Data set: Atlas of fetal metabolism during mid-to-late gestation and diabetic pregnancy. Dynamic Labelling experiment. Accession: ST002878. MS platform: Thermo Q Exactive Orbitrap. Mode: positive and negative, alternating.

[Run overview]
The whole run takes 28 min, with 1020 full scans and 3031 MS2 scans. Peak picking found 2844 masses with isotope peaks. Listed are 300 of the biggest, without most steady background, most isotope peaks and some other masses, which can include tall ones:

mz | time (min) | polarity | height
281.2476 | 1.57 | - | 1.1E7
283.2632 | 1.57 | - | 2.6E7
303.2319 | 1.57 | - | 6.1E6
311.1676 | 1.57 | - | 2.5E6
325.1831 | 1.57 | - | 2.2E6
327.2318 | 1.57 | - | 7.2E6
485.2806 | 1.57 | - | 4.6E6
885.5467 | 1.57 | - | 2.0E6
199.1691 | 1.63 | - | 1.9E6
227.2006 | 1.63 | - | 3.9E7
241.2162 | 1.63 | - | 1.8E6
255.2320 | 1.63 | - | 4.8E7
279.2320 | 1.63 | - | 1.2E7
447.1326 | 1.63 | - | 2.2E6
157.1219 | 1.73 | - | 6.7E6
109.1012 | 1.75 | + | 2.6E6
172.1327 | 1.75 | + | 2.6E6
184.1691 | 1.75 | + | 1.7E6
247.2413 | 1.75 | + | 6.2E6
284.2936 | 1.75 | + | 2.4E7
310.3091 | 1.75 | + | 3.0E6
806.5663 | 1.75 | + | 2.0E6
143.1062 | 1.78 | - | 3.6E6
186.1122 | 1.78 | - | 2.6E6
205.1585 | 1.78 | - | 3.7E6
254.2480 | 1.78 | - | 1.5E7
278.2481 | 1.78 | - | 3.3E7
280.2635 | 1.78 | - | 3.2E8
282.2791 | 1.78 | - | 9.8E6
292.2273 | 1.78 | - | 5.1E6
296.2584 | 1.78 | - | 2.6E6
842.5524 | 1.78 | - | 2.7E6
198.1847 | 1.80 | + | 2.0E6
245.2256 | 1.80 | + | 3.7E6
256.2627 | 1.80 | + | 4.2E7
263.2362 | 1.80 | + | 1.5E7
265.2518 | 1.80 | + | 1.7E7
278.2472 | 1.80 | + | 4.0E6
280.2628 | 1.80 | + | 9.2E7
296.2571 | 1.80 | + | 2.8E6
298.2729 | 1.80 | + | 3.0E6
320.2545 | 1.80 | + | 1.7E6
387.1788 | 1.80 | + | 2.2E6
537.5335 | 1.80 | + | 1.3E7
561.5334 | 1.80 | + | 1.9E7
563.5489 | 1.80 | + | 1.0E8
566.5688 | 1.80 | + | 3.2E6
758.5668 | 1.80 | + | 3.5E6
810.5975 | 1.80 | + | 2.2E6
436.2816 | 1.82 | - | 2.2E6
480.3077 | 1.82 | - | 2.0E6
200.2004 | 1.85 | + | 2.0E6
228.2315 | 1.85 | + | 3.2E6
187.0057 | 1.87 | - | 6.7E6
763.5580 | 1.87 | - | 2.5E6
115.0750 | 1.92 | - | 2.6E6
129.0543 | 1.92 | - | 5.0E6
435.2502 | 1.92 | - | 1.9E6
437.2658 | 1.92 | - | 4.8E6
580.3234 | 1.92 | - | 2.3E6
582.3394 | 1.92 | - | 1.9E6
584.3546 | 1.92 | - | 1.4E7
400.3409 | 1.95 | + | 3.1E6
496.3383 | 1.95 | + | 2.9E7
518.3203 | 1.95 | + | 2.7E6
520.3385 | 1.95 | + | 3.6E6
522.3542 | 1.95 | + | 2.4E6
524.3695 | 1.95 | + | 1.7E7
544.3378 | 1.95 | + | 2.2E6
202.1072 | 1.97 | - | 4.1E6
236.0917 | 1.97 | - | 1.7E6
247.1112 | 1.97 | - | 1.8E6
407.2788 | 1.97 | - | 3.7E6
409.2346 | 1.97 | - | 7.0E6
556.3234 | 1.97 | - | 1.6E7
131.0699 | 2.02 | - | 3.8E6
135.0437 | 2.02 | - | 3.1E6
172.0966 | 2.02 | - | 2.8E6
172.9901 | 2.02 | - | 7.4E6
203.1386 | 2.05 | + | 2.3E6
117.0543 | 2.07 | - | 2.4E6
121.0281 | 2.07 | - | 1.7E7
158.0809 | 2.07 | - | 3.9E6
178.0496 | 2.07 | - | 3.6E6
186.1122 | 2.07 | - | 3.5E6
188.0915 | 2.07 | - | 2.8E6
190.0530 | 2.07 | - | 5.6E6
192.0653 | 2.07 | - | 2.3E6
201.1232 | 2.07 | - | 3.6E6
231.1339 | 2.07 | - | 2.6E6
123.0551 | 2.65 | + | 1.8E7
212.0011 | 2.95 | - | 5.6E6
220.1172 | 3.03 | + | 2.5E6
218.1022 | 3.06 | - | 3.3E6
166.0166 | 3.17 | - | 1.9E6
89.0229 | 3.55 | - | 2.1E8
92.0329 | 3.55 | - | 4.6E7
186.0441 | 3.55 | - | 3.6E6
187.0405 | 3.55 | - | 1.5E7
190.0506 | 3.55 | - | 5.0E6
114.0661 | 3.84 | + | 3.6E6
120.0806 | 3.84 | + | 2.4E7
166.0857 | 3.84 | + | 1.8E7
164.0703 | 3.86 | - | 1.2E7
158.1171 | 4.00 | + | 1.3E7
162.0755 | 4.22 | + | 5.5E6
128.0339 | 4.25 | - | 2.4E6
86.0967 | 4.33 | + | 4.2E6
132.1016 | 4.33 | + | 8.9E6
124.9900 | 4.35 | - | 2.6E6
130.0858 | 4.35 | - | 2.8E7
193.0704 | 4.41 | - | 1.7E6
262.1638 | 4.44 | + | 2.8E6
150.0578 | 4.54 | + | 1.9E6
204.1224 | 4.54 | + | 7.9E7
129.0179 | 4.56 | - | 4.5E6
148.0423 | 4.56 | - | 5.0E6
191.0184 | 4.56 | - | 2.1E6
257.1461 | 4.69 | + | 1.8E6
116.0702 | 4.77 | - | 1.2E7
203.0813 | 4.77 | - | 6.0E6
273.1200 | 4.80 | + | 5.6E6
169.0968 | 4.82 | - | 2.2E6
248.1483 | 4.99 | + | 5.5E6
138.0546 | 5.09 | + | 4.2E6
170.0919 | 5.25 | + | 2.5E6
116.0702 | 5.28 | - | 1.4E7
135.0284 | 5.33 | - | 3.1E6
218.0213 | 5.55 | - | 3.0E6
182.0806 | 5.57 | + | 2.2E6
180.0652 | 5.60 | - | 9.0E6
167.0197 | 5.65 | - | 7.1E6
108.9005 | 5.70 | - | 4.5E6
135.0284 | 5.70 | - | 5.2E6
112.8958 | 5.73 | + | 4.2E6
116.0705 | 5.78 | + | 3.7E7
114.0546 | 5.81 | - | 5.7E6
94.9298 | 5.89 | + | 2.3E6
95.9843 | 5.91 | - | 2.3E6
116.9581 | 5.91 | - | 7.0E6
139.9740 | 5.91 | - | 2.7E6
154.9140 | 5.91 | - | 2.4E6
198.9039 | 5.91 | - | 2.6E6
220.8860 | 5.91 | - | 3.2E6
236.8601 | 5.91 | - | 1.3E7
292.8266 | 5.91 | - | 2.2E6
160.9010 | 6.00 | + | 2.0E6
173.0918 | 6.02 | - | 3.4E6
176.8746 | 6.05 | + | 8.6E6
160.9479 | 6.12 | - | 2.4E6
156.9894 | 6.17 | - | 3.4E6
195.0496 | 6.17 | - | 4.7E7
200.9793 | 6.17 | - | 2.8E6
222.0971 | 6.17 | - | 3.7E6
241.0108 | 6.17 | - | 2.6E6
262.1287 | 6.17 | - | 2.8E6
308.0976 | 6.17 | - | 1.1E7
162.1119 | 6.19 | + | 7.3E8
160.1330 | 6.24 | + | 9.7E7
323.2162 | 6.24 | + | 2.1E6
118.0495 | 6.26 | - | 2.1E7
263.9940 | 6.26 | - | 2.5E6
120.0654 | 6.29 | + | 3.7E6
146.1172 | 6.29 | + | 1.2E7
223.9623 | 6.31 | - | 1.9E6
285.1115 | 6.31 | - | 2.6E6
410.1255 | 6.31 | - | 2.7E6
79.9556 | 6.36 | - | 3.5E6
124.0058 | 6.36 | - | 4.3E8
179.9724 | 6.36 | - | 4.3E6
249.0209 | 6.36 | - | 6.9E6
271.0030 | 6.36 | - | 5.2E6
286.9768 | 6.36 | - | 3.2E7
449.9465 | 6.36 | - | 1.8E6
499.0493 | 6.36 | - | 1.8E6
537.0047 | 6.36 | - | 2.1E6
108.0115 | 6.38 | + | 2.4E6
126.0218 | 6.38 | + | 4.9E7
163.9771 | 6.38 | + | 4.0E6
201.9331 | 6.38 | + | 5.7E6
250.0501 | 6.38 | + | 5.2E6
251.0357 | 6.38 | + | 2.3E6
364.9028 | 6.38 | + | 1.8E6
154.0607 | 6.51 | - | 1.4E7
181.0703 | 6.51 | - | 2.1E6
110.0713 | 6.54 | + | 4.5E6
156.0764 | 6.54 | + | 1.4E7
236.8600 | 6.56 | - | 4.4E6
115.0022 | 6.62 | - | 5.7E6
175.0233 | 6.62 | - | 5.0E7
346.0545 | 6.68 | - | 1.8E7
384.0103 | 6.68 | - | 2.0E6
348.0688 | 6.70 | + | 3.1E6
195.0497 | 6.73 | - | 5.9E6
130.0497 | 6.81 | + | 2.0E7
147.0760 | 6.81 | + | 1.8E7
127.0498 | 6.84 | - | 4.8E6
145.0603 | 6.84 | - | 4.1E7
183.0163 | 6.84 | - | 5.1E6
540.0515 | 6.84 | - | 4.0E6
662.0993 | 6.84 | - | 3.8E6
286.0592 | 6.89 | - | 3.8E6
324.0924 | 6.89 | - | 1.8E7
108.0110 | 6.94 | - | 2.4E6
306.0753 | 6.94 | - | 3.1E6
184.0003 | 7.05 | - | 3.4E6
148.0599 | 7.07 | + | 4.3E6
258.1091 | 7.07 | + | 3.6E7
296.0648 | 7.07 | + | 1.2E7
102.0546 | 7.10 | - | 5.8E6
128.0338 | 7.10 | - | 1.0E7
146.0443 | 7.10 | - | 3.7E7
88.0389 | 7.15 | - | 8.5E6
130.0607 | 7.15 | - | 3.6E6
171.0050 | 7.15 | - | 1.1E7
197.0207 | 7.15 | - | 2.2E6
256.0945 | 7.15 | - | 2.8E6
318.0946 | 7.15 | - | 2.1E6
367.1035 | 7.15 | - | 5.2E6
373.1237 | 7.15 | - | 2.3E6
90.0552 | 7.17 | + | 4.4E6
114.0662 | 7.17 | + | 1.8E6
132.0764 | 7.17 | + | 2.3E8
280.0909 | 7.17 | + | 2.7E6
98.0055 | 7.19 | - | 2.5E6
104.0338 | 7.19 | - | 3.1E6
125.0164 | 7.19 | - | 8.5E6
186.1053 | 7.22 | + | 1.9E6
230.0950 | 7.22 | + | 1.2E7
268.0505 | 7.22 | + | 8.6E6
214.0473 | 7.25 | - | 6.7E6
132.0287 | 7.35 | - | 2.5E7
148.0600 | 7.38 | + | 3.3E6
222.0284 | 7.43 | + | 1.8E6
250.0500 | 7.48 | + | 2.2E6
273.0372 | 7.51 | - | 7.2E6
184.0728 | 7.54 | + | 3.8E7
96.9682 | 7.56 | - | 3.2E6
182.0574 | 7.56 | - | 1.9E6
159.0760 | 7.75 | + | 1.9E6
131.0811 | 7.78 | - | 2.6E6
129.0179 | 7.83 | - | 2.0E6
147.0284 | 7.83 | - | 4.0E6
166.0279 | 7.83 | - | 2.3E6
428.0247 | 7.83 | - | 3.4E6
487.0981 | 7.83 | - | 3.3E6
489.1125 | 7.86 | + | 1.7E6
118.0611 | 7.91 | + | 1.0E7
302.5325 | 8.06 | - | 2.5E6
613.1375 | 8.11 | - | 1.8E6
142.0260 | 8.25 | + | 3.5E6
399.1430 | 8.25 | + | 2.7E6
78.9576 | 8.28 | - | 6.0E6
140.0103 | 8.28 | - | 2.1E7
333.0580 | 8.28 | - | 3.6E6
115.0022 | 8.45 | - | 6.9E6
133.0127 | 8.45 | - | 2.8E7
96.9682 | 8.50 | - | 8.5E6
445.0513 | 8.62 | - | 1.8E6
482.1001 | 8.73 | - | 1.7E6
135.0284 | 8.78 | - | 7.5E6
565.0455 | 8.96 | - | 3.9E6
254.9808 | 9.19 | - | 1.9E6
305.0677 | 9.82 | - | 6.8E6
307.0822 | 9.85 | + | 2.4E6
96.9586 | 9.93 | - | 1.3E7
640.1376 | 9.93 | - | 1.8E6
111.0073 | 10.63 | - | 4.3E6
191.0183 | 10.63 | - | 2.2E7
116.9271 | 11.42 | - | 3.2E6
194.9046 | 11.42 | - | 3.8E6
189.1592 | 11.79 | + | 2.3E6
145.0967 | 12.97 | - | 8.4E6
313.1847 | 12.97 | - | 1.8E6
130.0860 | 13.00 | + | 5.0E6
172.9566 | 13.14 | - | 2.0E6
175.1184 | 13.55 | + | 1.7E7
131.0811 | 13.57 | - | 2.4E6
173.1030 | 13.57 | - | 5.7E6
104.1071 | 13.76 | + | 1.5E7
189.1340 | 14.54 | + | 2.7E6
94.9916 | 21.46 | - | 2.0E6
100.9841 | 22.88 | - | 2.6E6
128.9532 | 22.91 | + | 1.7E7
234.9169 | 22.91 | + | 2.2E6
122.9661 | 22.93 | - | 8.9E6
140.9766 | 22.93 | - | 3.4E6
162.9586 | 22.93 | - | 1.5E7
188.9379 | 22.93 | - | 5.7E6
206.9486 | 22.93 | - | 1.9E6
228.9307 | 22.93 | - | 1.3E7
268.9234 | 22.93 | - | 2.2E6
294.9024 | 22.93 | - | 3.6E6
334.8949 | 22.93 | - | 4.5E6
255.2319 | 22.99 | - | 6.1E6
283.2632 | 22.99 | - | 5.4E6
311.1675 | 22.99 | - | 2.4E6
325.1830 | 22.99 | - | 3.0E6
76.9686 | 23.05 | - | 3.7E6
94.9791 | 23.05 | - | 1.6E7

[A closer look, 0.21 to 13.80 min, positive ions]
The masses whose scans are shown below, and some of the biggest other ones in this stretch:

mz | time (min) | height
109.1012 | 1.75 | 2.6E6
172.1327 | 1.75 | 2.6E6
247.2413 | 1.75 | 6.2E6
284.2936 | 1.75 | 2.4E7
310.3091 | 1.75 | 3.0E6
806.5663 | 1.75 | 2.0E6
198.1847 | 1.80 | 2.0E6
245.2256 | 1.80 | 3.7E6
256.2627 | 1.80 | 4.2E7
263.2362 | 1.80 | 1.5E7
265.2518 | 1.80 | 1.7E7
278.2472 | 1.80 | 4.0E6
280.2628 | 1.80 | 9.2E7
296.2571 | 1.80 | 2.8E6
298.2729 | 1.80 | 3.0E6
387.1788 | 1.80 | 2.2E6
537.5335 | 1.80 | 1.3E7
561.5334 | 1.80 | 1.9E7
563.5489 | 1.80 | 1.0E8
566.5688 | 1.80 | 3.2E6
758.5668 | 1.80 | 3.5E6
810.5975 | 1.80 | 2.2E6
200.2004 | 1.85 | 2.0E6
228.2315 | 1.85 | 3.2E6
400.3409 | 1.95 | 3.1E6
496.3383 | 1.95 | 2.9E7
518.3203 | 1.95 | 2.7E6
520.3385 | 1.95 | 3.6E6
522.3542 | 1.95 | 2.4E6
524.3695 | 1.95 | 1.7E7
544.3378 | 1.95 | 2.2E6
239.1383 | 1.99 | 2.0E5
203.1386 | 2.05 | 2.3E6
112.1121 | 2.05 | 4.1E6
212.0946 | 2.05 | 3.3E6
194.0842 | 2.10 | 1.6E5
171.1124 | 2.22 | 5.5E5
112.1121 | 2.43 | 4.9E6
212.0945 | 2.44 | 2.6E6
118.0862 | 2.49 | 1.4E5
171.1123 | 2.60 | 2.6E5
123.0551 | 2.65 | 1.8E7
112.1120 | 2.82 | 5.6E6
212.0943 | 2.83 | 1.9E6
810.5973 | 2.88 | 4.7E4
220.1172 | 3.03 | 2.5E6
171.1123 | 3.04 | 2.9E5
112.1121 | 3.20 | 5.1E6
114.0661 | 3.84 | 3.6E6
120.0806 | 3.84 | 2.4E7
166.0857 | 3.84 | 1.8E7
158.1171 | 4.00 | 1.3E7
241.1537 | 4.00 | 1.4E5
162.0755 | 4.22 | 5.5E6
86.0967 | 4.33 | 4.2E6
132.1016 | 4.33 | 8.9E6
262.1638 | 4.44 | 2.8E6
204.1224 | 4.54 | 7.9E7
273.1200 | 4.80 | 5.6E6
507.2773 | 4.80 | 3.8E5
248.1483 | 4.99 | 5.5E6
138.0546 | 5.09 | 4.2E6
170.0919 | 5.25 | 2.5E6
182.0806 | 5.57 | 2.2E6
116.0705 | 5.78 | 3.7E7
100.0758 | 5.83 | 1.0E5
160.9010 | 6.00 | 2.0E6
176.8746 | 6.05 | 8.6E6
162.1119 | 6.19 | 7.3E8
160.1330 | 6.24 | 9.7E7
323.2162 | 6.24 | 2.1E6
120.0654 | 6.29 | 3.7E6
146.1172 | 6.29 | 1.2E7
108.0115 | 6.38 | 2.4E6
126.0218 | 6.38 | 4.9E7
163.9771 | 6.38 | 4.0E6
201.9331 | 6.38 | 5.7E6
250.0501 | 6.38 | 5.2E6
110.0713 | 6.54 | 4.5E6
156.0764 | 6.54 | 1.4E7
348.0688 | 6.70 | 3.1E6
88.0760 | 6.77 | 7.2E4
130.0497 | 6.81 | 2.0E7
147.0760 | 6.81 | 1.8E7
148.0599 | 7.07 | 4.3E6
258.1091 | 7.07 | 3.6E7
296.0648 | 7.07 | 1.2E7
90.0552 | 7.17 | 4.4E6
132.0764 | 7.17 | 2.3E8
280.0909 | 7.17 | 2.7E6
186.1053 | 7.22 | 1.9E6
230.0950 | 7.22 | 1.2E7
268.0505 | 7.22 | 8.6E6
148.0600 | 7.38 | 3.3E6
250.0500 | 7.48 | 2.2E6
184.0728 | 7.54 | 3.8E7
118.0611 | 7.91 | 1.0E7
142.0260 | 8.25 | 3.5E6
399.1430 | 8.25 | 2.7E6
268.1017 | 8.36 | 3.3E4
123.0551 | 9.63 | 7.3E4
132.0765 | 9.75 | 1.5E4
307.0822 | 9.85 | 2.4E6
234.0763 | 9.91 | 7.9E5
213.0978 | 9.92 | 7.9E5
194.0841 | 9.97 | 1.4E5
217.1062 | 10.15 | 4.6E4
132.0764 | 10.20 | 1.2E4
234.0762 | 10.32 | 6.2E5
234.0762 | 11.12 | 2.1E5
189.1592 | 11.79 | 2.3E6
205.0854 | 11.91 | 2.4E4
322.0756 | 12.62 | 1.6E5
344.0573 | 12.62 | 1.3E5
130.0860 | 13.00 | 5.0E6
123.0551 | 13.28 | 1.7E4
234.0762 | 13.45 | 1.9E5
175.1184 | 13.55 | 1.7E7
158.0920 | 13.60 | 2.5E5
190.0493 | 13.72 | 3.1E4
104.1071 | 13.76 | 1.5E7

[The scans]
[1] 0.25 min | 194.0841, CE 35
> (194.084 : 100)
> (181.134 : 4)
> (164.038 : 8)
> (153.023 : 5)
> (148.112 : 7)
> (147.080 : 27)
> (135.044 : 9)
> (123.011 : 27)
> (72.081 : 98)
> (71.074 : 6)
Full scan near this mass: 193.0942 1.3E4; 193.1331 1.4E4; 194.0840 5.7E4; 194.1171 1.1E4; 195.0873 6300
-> Best ion formula, uncertain: C7H16NO3S+. Estimated probability 0.77.
Peaks: 194.084 precursor; 164.038 C5H10NO3S+; 123.011 C3H7O3S+; 72.081 C4H10N+

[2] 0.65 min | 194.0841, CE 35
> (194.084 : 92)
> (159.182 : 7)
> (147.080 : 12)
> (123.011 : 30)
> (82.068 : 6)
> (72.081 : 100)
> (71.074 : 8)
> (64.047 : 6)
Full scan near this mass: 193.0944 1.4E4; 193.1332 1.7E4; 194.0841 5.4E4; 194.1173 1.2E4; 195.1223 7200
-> Best ion formula, uncertain: C7H16NO3S+. Estimated probability 0.77.
Peaks: 194.084 precursor; 123.011 C3H7O3S+; 72.081 C4H10N+

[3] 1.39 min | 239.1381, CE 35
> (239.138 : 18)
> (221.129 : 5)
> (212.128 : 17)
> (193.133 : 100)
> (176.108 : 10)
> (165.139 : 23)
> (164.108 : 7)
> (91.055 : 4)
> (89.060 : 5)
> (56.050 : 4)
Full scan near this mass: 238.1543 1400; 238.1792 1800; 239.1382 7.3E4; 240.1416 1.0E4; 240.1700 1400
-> Ion formula C12H19N2O3+; adduct and structure open. Estimated probability 0.98. Likely class: Carboxylic acids and derivatives.
Possible structures for C12H18N2O3 [M+H]+ (probability): O=C(O)C1C2CNCC(C2)C2CCCC(=O)N21: 0.04; 2-amino-6-(2-formyl-5-methylpyrrol-1-yl)hexanoic acid, Cc1ccc(C=O)n1CCCCC(N)C(=O)O (in silico): 0.04; O=C(O)C1CC2(CN1)CC1(CCCC1)NC2=O: 0.03; not listed: 0.89
Peaks: 239.138 precursor; 221.129 C12H17N2O2+; 212.128 C11H18NO3+; 193.133 C11H17N2O+; 176.108 C11H14NO+; 165.139 C10H17N2+; 164.108 C10H14NO+; 56.050 C3H6N+

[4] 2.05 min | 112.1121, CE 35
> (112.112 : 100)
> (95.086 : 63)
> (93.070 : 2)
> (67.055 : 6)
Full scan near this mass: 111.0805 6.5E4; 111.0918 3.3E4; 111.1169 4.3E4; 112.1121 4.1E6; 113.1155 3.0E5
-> Ion formula C7H14N+; adduct and structure open. Estimated probability 1.00.
Peaks: 112.112 precursor; 95.086 C7H11+; 67.055 C5H7+

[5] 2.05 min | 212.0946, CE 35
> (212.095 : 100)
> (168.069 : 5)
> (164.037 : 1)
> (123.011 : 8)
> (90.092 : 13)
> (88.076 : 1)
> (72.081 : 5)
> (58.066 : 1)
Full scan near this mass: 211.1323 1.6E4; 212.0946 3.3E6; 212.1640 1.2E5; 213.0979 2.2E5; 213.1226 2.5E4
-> Ion formula C7H18NO4S+; adduct and structure open. Estimated probability 1.00. Likely class: Organic sulfonic acids and derivatives.
Peaks: 212.095 precursor; 168.069 C5H14NO3S+; 164.037 C5H10NO3S+; 123.011 C3H7O3S+; 90.092 C4H12NO+; 88.076 C4H10NO+; 72.081 C4H10N+; 58.066 C3H8N+

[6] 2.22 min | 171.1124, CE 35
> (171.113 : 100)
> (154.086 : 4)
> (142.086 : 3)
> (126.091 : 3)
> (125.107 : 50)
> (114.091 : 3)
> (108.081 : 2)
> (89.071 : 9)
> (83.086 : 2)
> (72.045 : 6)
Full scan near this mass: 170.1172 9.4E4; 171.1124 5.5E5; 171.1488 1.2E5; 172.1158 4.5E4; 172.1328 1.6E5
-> Ion formula C8H15N2O2+; adduct and structure open. Estimated probability 0.99.
Peaks: 171.113 precursor; 154.086 C8H12NO2+; 142.086 C7H12NO2+; 126.091 C7H12NO+; 125.107 C7H13N2+; 114.091 C6H12NO+; 89.071 C3H9N2O+; 83.086 C6H11+; 72.045 C3H6NO+

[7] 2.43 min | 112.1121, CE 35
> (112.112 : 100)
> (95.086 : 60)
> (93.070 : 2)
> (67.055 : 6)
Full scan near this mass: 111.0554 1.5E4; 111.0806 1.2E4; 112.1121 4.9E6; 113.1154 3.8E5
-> Ion formula C7H14N+; adduct and structure open. Estimated probability 1.00.
Peaks: 112.112 precursor; 95.086 C7H11+; 67.055 C5H7+

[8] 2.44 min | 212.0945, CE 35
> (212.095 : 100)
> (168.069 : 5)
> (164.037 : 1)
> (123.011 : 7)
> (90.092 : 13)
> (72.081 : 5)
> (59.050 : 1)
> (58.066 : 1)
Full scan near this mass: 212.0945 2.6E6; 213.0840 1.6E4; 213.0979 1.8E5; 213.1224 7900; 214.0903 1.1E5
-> Ion formula C7H18NO4S+; adduct and structure open. Estimated probability 1.00. Likely class: Organic sulfonic acids and derivatives.
Peaks: 212.095 precursor; 168.069 C5H14NO3S+; 164.037 C5H10NO3S+; 123.011 C3H7O3S+; 90.092 C4H12NO+; 72.081 C4H10N+; 59.050 C3H7O+; 58.066 C3H8N+

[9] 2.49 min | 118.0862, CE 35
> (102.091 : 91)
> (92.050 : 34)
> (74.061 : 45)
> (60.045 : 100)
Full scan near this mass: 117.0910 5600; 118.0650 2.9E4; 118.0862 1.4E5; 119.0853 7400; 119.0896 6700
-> Ion formula C5H12NO2+; adduct and structure open. Estimated probability 0.93.
Peaks: 74.061 C3H8NO+; 60.045 C2H6NO+

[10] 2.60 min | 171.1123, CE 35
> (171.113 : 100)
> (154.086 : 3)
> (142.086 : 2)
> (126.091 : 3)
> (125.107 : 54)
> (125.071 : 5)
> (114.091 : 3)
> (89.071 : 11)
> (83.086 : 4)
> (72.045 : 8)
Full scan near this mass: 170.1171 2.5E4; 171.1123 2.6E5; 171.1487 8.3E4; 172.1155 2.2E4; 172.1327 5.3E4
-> Ion formula C8H15N2O2+; adduct and structure open. Estimated probability 0.99.
Peaks: 171.113 precursor; 154.086 C8H12NO2+; 126.091 C7H12NO+; 125.107 C7H13N2+; 125.071 C6H9N2O+; 114.091 C6H12NO+; 89.071 C3H9N2O+; 83.086 C6H11+; 72.045 C3H6NO+

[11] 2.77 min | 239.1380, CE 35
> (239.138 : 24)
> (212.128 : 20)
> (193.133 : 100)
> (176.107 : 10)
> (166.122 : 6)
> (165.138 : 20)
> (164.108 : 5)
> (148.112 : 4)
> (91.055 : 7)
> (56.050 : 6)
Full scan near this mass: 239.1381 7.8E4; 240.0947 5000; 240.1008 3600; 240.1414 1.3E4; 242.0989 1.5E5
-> Ion formula C12H19N2O3+; adduct and structure open. Estimated probability 0.98. Likely class: Carboxylic acids and derivatives.
Possible structures for C12H18N2O3 [M+H]+ (probability): O=C(O)C1C2CNCC(C2)C2CCCC(=O)N21: 0.04; 2-amino-6-(2-formyl-5-methylpyrrol-1-yl)hexanoic acid, Cc1ccc(C=O)n1CCCCC(N)C(=O)O (in silico): 0.04; O=C(O)C1CC2(CN1)CC1(CCCC1)NC2=O: 0.03; not listed: 0.89
Peaks: 239.138 precursor; 212.128 C11H18NO3+; 193.133 C11H17N2O+; 176.107 C11H14NO+; 166.122 C10H16NO+; 165.138 C10H17N2+; 164.108 C10H14NO+; 148.112 C10H14N+; 91.055 C7H7+; 56.050 C3H6N+

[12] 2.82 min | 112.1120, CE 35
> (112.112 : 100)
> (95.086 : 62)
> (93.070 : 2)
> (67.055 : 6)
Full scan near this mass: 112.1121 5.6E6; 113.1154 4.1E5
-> Ion formula C7H14N+; adduct and structure open. Estimated probability 1.00.
Peaks: 112.112 precursor; 95.086 C7H11+; 67.055 C5H7+

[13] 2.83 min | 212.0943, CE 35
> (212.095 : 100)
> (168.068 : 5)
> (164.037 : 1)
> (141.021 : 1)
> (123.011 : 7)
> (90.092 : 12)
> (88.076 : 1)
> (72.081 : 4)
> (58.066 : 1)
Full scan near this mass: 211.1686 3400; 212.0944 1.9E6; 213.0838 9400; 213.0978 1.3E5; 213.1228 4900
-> Ion formula C7H18NO4S+; adduct and structure open. Estimated probability 1.00. Likely class: Organic sulfonic acids and derivatives.
Peaks: 212.095 precursor; 168.068 C5H14NO3S+; 141.021 C3H9O4S+; 123.011 C3H7O3S+; 90.092 C4H12NO+; 88.076 C4H10NO+; 72.081 C4H10N+; 58.066 C3H8N+

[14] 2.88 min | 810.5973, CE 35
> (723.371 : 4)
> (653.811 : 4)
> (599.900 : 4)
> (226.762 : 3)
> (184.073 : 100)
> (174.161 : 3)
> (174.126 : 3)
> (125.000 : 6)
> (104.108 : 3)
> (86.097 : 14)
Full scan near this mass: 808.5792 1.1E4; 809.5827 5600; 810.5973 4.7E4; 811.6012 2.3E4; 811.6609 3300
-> PC 38:4, C46H84NO8P, [M+H]+; phosphatidylcholine by its class-specific fragments.
Peaks: 184.073 C5H15NO4P+; 125.000 C2H6O4P+; 86.097 C5H12N+

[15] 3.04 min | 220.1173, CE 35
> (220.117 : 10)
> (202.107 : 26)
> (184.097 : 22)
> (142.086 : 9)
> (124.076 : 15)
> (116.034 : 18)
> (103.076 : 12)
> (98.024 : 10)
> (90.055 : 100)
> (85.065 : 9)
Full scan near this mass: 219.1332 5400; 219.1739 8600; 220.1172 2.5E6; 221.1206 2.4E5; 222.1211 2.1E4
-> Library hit: pantothenic acid; C9H17NO5; [M+H]+; CC(C)(CO)C(O)C(=O)NCCC(=O)O. Class: Organooxygen compounds.
Peaks: 220.117 precursor; 202.107 C9H16NO4+; 184.097 C9H14NO3+; 142.086 C7H12NO2+; 124.076 C7H10NO+; 116.034 C4H6NO3+ from *C(=O)NCCC(=O)O; 103.076 C5H11O2+ from *C(O)C(C)(C)CO; 98.024 C4H4NO2+; 90.055 C3H8NO2+; 85.065 C5H9O+

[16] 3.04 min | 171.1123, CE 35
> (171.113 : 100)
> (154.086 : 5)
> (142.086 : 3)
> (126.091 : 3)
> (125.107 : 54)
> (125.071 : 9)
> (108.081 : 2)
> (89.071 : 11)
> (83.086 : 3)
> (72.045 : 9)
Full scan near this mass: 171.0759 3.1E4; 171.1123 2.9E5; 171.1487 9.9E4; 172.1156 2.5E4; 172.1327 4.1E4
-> Ion formula C8H15N2O2+; adduct and structure open. Estimated probability 0.99.
Peaks: 171.113 precursor; 154.086 C8H12NO2+; 142.086 C7H12NO2+; 126.091 C7H12NO+; 125.107 C7H13N2+; 125.071 C6H9N2O+; 108.081 C7H10N+; 89.071 C3H9N2O+; 83.086 C6H11+; 72.045 C3H6NO+

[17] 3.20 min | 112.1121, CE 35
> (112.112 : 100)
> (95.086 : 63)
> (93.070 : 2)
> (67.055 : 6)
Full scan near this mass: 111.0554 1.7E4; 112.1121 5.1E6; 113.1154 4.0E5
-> Ion formula C7H14N+; adduct and structure open. Estimated probability 1.00.
Peaks: 112.112 precursor; 95.086 C7H11+; 67.055 C5H7+

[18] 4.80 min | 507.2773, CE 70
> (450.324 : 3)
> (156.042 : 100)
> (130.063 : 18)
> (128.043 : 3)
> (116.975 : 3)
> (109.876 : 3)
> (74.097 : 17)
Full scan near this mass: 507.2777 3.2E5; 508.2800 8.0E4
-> By mass alone: 74.097 C4H12N+. Tentative formulas, best first: C23H40N4NaO7+ 0.09.

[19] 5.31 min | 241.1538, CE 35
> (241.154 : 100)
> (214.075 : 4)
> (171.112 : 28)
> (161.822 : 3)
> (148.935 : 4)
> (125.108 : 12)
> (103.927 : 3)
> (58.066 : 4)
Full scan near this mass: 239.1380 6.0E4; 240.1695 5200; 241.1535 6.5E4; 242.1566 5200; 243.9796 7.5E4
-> Best ion formula, uncertain: C12H21N2O3+. Estimated probability 0.72.
Peaks: 241.154 precursor; 171.112 C8H15N2O2+; 125.108 C7H13N2+; 58.066 C3H8N+

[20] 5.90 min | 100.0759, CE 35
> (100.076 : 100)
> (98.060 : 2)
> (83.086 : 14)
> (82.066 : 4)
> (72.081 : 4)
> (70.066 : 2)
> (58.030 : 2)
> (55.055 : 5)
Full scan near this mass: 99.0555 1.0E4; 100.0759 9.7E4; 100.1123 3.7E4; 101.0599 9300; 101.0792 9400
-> Ion formula C5H10NO+; adduct and structure open.

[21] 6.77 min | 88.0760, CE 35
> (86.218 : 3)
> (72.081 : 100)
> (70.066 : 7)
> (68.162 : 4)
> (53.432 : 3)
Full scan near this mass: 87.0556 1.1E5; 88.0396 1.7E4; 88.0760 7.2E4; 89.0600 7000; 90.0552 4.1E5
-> Ion formula C4H10NO+; adduct and structure open.

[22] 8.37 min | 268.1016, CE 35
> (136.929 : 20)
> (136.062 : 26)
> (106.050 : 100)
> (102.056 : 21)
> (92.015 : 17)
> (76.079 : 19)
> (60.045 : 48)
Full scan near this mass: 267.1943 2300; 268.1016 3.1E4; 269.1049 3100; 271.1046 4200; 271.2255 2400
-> Best ion formula, uncertain: C9H18NO8+. Estimated probability 0.76.
Possible structures for C9H17NO8 [M+H]+ (probability): O-(alpha-mannosyl)-serine, NC(COC1OC(CO)C(O)C(O)C1O)C(=O)O: 0.09; NC(=O)C(CO)OC1OC(CO)C(O)C(O)C1O: 0.04; not listed: 0.87
Peaks: 106.050 C3H8NO3+; 102.056 C4H8NO2+; 60.045 C2H6NO+

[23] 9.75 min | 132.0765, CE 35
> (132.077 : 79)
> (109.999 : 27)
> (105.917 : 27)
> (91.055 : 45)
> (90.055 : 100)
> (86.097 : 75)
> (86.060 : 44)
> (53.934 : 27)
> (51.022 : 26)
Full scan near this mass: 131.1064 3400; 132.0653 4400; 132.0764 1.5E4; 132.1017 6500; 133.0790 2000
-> Ion formula C4H10N3O2+; adduct and structure open. This scan alone may not settle the call.

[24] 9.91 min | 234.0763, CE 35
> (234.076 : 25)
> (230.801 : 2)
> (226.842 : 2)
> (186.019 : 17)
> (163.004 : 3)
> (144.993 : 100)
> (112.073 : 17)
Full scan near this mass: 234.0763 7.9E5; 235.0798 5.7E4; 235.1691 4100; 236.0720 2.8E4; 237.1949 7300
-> [M+Na]+ of C7H17NO4S; best candidate, uncertain: C[N+](C)(CCO)CCCS(=O)(=O)[O-]. Estimated probability 0.53. Likely class: Organic sulfonic acids and derivatives.
Possible structures for C7H17NO4S [M+Na]+ (probability): C[N+](C)(CCO)CCCS(=O)(=O)[O-]: 0.53; not listed: 0.47
Peaks: 234.076 precursor; 144.993 C3H6NaO3S+; 112.073 C4H11NNaO+

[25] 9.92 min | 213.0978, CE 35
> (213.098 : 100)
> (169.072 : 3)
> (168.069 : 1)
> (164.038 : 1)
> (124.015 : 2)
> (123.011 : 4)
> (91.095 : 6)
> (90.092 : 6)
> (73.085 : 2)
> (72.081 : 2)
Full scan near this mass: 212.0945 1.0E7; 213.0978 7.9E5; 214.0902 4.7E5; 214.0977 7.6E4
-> Ion formula C7H18NO4S+; adduct and structure open. Estimated probability 0.98. Likely class: Organic sulfonic acids and derivatives. The selected precursor is its M+1 isotope peak.

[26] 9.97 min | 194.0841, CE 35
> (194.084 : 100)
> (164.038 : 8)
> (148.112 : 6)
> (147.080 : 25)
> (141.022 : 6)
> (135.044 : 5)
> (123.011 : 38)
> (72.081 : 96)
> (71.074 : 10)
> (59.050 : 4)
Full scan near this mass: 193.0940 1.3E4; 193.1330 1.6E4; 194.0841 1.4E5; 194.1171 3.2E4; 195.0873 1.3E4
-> Best ion formula, uncertain: C7H16NO3S+. Estimated probability 0.77.
Peaks: 194.084 precursor; 164.038 C5H10NO3S+; 123.011 C3H7O3S+; 72.081 C4H10N+; 59.050 C3H7O+

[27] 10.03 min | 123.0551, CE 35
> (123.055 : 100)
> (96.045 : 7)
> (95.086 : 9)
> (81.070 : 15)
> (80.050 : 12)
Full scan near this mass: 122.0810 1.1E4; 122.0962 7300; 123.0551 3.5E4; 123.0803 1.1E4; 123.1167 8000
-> Ion formula C6H7N2O+; adduct and structure open.

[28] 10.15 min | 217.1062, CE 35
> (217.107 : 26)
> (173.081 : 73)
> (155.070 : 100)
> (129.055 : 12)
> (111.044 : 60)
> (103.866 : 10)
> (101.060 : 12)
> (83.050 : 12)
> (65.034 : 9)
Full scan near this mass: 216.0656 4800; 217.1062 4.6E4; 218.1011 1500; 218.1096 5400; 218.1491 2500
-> [M+H]+ of C10H16O5; a weak lead is Lactone G (AA-DEG), O=C1CCCCC(=O)OCCOCCO1 or something close to it. Estimated probability 0.61.
Possible structures for C10H16O5 [M+H]+ (probability): Lactone G (AA-DEG), O=C1CCCCC(=O)OCCOCCO1: 0.30; not listed: 0.70
Peaks: 217.107 precursor; 173.081 C8H13O4+; 155.070 C8H11O3+; 129.055 C6H9O3+; 111.044 C6H7O2+; 101.060 C5H9O2+; 83.050 C5H7O+

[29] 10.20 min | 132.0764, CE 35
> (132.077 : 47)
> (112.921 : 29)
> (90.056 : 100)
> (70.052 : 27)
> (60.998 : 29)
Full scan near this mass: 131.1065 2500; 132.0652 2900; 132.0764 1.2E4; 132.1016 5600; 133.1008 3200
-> Ion C4H10N3O2+, likely [M+H]+ of C4H9N3O2; structure open. Estimated probability 0.77. Likely class: Carboxylic acids and derivatives.
Possible structures for C4H9N3O2 [M+H]+ (probability): Creatine, CN(CC(=O)O)C(=N)N: 0.38; 2-carbamimidamidopropanoic acid, CC(NC(=N)N)C(=O)O: 0.06; 2-(hydrazinylmethylideneamino)propanoic acid, CC(N=CNN)C(=O)O: 0.04; not listed: 0.52
Peaks: 132.077 precursor; 90.056 C3H8NO2+

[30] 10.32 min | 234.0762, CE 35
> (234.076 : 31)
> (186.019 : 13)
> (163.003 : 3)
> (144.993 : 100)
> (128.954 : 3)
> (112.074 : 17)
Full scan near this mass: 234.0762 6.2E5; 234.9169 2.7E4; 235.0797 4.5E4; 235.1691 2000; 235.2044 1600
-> [M+Na]+ of C7H17NO4S; best candidate, uncertain: C[N+](C)(CCO)CCCS(=O)(=O)[O-]. Estimated probability 0.53. Likely class: Organic sulfonic acids and derivatives.
Possible structures for C7H17NO4S [M+Na]+ (probability): C[N+](C)(CCO)CCCS(=O)(=O)[O-]: 0.53; not listed: 0.47
Peaks: 234.076 precursor; 144.993 C3H6NaO3S+; 112.074 C4H11NNaO+

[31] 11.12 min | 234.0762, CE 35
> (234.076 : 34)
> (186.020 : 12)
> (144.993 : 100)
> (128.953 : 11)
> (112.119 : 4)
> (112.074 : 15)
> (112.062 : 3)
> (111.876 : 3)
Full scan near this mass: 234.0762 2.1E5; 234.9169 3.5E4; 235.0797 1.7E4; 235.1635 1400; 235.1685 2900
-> [M+Na]+ of C7H17NO4S; best candidate, uncertain: C[N+](C)(CCO)CCCS(=O)(=O)[O-]. Estimated probability 0.52. Likely class: Organic sulfonic acids and derivatives.
Possible structures for C7H17NO4S [M+Na]+ (probability): C[N+](C)(CCO)CCCS(=O)(=O)[O-]: 0.52; not listed: 0.48
Peaks: 234.076 precursor; 144.993 C3H6NaO3S+; 112.074 C4H11NNaO+

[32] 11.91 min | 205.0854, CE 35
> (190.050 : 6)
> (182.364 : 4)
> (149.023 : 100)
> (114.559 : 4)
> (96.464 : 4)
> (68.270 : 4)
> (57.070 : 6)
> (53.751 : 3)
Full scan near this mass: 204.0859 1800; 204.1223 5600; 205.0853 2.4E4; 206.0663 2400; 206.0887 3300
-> Ion formula C12H13O3+; adduct and structure open. Estimated probability 1.00.
Peaks: 149.023 C8H5O3+; 57.070 C4H9+

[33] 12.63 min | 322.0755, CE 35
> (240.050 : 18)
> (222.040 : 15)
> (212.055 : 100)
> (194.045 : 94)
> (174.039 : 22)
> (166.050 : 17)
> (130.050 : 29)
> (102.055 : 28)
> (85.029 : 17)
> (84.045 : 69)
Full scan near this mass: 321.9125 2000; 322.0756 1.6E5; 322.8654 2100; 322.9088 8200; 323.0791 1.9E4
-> Ion C11H16NO10+, likely [M+H]+ of C11H15NO10; structure open. Estimated probability 1.00. Likely class: Carboxylic acids and derivatives.
Peaks: 240.050 C10H10NO6+; 222.040 C10H8NO5+; 212.055 C9H10NO5+; 194.045 C9H8NO4+; 174.039 C6H8NO5+; 166.050 C8H8NO3+; 130.050 C5H8NO3+; 102.055 C4H8NO2+; 85.029 C4H5O2+; 84.045 C4H6NO+

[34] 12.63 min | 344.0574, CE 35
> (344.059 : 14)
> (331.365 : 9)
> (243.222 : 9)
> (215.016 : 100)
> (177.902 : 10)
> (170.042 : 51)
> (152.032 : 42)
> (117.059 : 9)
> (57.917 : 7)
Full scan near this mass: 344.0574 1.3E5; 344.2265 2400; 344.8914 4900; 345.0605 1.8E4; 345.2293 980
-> Elutes with scan 33, and the two masses fit one molecule, C11H15NO10, as [M+H]+ there and [M+Na]+ here. The ion is then C11H15NNaO10+.
Possible structures for C11H15NO10 [M+Na]+ (probability): O=C(O)CCC(NC(=O)CC(O)(CC(=O)O)C(=O)O)C(=O)O: 0.16; O=C(O)CCC(NC(=O)C(O)(CC(=O)O)CC(=O)O)C(=O)O: 0.05; NC(CCC(=O)OC(CC(=O)O)(CC(=O)O)C(=O)O)C(=O)O: 0.05; NC(CCC(=O)O)C(=O)OC(CC(=O)O)(CC(=O)O)C(=O)O: 0.04; not listed: 0.70
Peaks: 344.059 precursor; 215.016 C6H8NaO7+; 170.042 C5H9NNaO4+; 152.032 C5H7NNaO3+

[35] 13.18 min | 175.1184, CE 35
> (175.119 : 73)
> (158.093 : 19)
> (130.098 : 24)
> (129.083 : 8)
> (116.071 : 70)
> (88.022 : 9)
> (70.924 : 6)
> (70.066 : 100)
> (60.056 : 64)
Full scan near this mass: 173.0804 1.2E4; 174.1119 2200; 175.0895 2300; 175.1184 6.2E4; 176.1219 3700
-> [M+H]+ of Arginine (C6H14N4O2); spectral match. NC(=N)NCCCC(N)C(=O)O. Class: Organic acids and derivatives / Carboxylic acids and derivatives.
Peaks: 175.119 precursor; 158.093 C6H12N3O2+; 130.098 C5H12N3O+; 116.071 C5H10NO2+ from *CCCC(N)C(=O)O; 70.066 C4H8N+

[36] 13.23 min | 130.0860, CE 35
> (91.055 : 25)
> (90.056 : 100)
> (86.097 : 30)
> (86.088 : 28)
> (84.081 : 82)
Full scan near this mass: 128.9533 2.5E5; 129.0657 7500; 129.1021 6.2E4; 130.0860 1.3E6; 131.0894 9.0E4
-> Ion formula C6H12NO2+; adduct and structure open. Estimated probability 0.99. Likely class: Carboxylic acids and derivatives.
Possible structures for C6H11NO2 [M+H]+ (probability): 2-(prop-1-en-2-ylamino)propanoic acid, C=C(C)NC(C)C(=O)O: 0.12; Pipecolic acid, O=C(O)C1CCCCN1: 0.03; not listed: 0.85
Peaks: 90.056 C3H8NO2+; 86.097 C5H12N+; 84.081 C5H10N+

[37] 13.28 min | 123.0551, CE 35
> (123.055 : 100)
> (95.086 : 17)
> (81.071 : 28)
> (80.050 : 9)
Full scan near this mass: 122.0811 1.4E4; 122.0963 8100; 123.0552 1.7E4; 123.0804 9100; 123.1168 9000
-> Best ion formula, uncertain: C6H7N2O+. The spectrum may be mixed.

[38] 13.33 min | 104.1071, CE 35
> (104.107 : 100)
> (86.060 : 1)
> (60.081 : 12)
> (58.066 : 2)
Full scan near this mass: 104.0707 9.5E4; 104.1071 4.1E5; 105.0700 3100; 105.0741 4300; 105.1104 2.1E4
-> [M]+ of C5H14NO; probably Choline, C[N+](C)(C)CCO or a near isomer. Estimated probability 0.84. Likely class: Organonitrogen compounds.
Possible structures for C5H14NO [M]+ (probability): Choline, C[N+](C)(C)CCO: 0.45; not listed: 0.55
Peaks: 104.107 precursor; 60.081 C3H10N+; 58.066 C3H8N+

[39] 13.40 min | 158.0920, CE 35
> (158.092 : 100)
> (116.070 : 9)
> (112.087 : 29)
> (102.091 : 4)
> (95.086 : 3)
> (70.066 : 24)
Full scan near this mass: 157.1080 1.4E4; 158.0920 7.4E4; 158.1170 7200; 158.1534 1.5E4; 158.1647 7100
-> This mass peaks at the same time as that of scan 35, and the two masses fit one molecule, C6H14N4O2, as [M+H]+ there and [M+H-NH3]+ here. The ion is then C6H12N3O2+.
Possible structures for C6H11N3O2 [M+H]+ (probability): NC1=NCCCC(C(=O)O)N1: 0.10; not listed: 0.90
Peaks: 158.092 precursor; 116.070 C5H10NO2+; 112.087 C5H10N3+; 102.091 C5H12NO+; 70.066 C4H8N+

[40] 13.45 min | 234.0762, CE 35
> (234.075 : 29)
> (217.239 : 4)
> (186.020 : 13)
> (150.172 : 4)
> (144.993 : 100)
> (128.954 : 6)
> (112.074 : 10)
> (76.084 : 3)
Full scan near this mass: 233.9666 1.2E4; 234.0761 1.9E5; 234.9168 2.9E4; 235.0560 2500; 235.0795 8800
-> [M+Na]+ of C7H17NO4S; best candidate, uncertain: C[N+](C)(CCO)CCCS(=O)(=O)[O-]. Estimated probability 0.52. Likely class: Organic sulfonic acids and derivatives.
Possible structures for C7H17NO4S [M+Na]+ (probability): C[N+](C)(CCO)CCCS(=O)(=O)[O-]: 0.52; not listed: 0.48
Peaks: 234.075 precursor; 144.993 C3H6NaO3S+; 112.074 C4H11NNaO+

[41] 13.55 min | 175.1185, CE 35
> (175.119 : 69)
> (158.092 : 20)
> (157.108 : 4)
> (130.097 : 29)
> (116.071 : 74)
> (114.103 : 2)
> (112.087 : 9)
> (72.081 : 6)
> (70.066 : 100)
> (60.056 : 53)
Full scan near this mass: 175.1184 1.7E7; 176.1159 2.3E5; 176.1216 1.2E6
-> C6H14N4O2, seen as [M+H]+. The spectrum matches Arginine, C(=O)(O)C(N)CCCNC(=N)N (MSI level 2). No standard was run, so an isomer is possible. (Organic acids and derivatives / Carboxylic acids and derivatives).
Peaks: 175.119 precursor; 158.092 C6H12N3O2+; 157.108 C6H13N4O+; 130.097 C5H12N3O+; 116.071 C5H10NO2+ from *CCCC(N)C(=O)O; 114.103 C5H12N3+; 112.087 C5H10N3+; 72.081 C4H10N+; 70.066 C4H8N+

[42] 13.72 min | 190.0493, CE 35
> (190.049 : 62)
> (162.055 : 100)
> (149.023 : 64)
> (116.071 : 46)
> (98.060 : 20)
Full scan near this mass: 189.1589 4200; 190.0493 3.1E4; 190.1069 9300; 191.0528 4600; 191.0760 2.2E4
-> Ion formula C10H8NO3+; adduct and structure open. Estimated probability 0.94.
Peaks: 190.049 precursor; 162.055 C9H8NO2+; 149.023 C8H5O3+

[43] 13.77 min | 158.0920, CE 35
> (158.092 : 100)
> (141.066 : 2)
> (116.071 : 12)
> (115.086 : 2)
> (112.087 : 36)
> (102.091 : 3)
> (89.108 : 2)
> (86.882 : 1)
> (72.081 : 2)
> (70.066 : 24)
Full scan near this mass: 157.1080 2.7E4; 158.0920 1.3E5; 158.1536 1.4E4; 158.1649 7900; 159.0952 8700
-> This mass peaks at the same time as that of scan 35, and the two masses fit one molecule, C6H14N4O2, as [M+H]+ there and [M+H-NH3]+ here. That would make the ion C6H12N3O2+.
Possible structures for C6H11N3O2 [M+H]+ (probability): NC1=NCCCC(C(=O)O)N1: 0.16; not listed: 0.84
Peaks: 158.092 precursor; 141.066 C6H9N2O2+; 116.071 C5H10NO2+; 115.086 C5H11N2O+; 112.087 C5H10N3+; 102.091 C5H12NO+; 72.081 C4H10N+; 70.066 C4H8N+

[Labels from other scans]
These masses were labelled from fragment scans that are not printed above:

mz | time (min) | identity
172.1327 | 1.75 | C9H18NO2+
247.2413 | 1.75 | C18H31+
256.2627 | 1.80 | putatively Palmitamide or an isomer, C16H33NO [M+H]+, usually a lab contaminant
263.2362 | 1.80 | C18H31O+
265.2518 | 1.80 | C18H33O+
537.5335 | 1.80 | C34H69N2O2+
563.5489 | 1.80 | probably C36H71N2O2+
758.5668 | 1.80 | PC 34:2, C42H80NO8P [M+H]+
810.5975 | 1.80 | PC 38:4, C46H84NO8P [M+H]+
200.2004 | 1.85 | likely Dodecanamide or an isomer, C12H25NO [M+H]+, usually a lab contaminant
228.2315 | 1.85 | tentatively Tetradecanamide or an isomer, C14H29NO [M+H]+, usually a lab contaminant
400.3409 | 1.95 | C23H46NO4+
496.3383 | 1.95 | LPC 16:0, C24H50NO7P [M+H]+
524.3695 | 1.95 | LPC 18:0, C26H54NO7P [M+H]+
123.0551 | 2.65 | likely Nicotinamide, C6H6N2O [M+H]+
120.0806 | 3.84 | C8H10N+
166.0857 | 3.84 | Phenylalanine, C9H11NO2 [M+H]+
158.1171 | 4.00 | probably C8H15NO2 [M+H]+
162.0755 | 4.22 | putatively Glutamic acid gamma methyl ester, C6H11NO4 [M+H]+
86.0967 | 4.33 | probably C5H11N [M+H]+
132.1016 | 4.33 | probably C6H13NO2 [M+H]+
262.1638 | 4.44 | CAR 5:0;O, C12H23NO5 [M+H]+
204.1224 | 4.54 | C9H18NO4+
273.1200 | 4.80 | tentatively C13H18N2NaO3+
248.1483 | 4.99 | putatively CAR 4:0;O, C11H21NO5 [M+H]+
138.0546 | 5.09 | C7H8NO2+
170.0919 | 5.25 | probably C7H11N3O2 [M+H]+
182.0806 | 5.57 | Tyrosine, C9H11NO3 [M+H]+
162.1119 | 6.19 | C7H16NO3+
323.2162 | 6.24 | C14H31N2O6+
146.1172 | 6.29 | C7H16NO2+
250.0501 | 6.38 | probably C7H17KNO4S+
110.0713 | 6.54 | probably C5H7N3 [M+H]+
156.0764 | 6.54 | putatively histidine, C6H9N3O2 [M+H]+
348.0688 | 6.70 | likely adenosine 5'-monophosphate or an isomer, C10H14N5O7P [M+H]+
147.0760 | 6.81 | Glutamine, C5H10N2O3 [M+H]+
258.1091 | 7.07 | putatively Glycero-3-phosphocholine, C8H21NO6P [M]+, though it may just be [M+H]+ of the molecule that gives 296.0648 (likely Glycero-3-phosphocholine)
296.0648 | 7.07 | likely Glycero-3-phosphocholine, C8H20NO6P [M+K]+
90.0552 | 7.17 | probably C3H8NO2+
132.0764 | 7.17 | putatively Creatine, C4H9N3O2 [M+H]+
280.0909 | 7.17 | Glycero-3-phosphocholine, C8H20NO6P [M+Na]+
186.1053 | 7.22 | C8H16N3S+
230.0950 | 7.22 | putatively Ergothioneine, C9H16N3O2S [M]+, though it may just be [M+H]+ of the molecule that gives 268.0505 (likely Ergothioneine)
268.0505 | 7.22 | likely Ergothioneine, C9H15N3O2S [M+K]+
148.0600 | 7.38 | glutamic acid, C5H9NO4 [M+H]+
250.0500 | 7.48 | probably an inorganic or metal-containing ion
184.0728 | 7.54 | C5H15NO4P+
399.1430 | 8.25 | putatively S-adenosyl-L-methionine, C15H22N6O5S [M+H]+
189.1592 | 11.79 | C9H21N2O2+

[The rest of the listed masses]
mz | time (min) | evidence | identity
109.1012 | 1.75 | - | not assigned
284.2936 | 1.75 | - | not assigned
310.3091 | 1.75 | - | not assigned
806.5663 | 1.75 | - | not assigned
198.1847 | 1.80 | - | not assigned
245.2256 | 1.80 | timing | probably [M+H-H2O]+ of the molecule that gives 263.2362 (C18H30O)
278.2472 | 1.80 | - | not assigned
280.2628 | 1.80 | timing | probably [M+NH4]+ of the molecule that gives 263.2362 (C18H30O)
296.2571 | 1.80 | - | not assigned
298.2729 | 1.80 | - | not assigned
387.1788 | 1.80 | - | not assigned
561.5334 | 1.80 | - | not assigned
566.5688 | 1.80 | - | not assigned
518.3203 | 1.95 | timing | probably [M+Na]+ of the molecule that gives 496.3383 (LPC 16:0)
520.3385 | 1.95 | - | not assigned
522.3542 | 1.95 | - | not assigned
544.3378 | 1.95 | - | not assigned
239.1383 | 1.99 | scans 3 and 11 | C12H19N2O3+
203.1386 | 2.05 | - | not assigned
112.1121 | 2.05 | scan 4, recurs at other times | C7H14N+ (perhaps background, or a peak's tail)
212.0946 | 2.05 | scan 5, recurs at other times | C7H18NO4S+ (perhaps background, or a peak's tail)
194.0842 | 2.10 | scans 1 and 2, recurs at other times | tentatively C7H16NO3S+ (perhaps background, or a peak's tail)
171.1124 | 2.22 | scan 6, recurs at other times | C8H15N2O2+ (perhaps background, or a peak's tail)
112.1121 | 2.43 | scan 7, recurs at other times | C7H14N+ (perhaps background, or a peak's tail)
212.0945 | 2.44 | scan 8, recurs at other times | C7H18NO4S+ (perhaps background, or a peak's tail)
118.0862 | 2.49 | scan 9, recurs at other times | C5H12NO2+ (perhaps background, or a peak's tail)
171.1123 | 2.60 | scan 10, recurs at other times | C8H15N2O2+ (perhaps background, or a peak's tail)
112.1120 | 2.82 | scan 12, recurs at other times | C7H14N+ (perhaps background, or a peak's tail)
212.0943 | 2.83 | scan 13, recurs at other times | C7H18NO4S+ (perhaps background, or a peak's tail)
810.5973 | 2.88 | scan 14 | PC 38:4, C46H84NO8P [M+H]+
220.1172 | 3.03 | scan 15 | putatively pantothenic acid, C9H17NO5 [M+H]+
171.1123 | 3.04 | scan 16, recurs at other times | C8H15N2O2+ (perhaps background, or a peak's tail)
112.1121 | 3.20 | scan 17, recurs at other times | C7H14N+ (perhaps background, or a peak's tail)
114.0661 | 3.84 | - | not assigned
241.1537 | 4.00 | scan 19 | tentatively C12H21N2O3+
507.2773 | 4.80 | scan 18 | not assigned
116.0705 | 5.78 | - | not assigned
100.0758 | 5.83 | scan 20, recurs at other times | probably C5H10NO+ (perhaps background, or a peak's tail)
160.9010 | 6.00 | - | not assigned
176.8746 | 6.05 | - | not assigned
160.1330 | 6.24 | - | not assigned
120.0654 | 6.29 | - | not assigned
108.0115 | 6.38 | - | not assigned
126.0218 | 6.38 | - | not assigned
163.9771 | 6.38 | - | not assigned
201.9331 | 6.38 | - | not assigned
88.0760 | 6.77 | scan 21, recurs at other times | probably C4H10NO+ (perhaps background, or a peak's tail)
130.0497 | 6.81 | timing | probably [M+H-NH3]+ of the molecule that gives 147.0760 (Glutamine)
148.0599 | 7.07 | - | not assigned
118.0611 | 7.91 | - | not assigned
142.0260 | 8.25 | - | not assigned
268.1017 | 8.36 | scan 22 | tentatively C9H18NO8+
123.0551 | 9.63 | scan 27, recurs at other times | probably C6H7N2O+ (perhaps background, or a peak's tail)
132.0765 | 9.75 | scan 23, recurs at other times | probably C4H10N3O2+ (perhaps background, or a peak's tail)
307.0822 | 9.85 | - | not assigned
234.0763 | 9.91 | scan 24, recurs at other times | tentatively C[N+](C)(CCO)CCCS(=O)(=O)[O-], C7H17NO4S [M+Na]+, usually a lab contaminant (perhaps background, or a peak's tail)
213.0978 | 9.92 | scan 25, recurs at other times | perhaps an isotope peak of C7H18NO4S+ (perhaps background, or a peak's tail)
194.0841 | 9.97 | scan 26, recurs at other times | tentatively C7H16NO3S+ (perhaps background, or a peak's tail)
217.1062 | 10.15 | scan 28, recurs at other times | tentatively Lactone G (AA-DEG) or an isomer, C10H16O5 [M+H]+, usually a lab contaminant (perhaps background, or a peak's tail)
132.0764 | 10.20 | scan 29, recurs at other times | probably C4H9N3O2 [M+H]+ (perhaps background, or a peak's tail)
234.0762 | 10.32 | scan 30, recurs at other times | tentatively C[N+](C)(CCO)CCCS(=O)(=O)[O-], C7H17NO4S [M+Na]+, usually a lab contaminant (perhaps background, or a peak's tail)
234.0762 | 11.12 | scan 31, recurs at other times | tentatively C[N+](C)(CCO)CCCS(=O)(=O)[O-], C7H17NO4S [M+Na]+, usually a lab contaminant (perhaps background, or a peak's tail)
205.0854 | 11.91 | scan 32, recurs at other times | C12H13O3+ (perhaps background, or a peak's tail)
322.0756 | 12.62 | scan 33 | probably C11H15NO10 [M+H]+
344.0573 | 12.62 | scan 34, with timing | probably [M+Na]+ of the molecule that gives 322.0756 (C11H15NO10)
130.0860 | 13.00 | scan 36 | C6H12NO2+
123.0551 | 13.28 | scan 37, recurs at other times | tentatively C6H7N2O+ (the spectrum may be mixed) (perhaps background, or a peak's tail)
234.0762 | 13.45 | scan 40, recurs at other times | tentatively C[N+](C)(CCO)CCCS(=O)(=O)[O-], C7H17NO4S [M+Na]+, usually a lab contaminant (perhaps background, or a peak's tail)
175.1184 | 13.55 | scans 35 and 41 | putatively Arginine, C6H14N4O2 [M+H]+
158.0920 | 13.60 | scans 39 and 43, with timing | probably [M+H-NH3]+ of the molecule that gives 175.1184 (putatively Arginine)
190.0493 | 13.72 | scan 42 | C10H8NO3+
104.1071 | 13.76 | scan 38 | likely Choline or an isomer, C5H14NO [M]+

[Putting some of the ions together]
- At 1.80 min, 3 masses probably come from one molecule, C18H30O: 263.2362 [M+H]+, 280.2628 [M+NH4]+ and 245.2256 [M+H-H2O]+.
- At 1.95 min, 2 masses probably come from one molecule, LPC 16:0 (C24H50NO7P): 496.3383 [M+H]+ and 518.3203 [M+Na]+.
- At 6.81 min, 2 masses probably come from one molecule, Glutamine (C5H10N2O3): 147.0760 [M+H]+ and 130.0497 [M+H-NH3]+.
- At 12.62 min, 2 masses probably come from one molecule, C11H15NO10: 322.0756 [M+H]+ and 344.0573 [M+Na]+.
- At 13.55 min, 2 masses probably come from one molecule, putatively Arginine (C6H14N4O2): 175.1184 [M+H]+ and 158.0920 [M+H-NH3]+.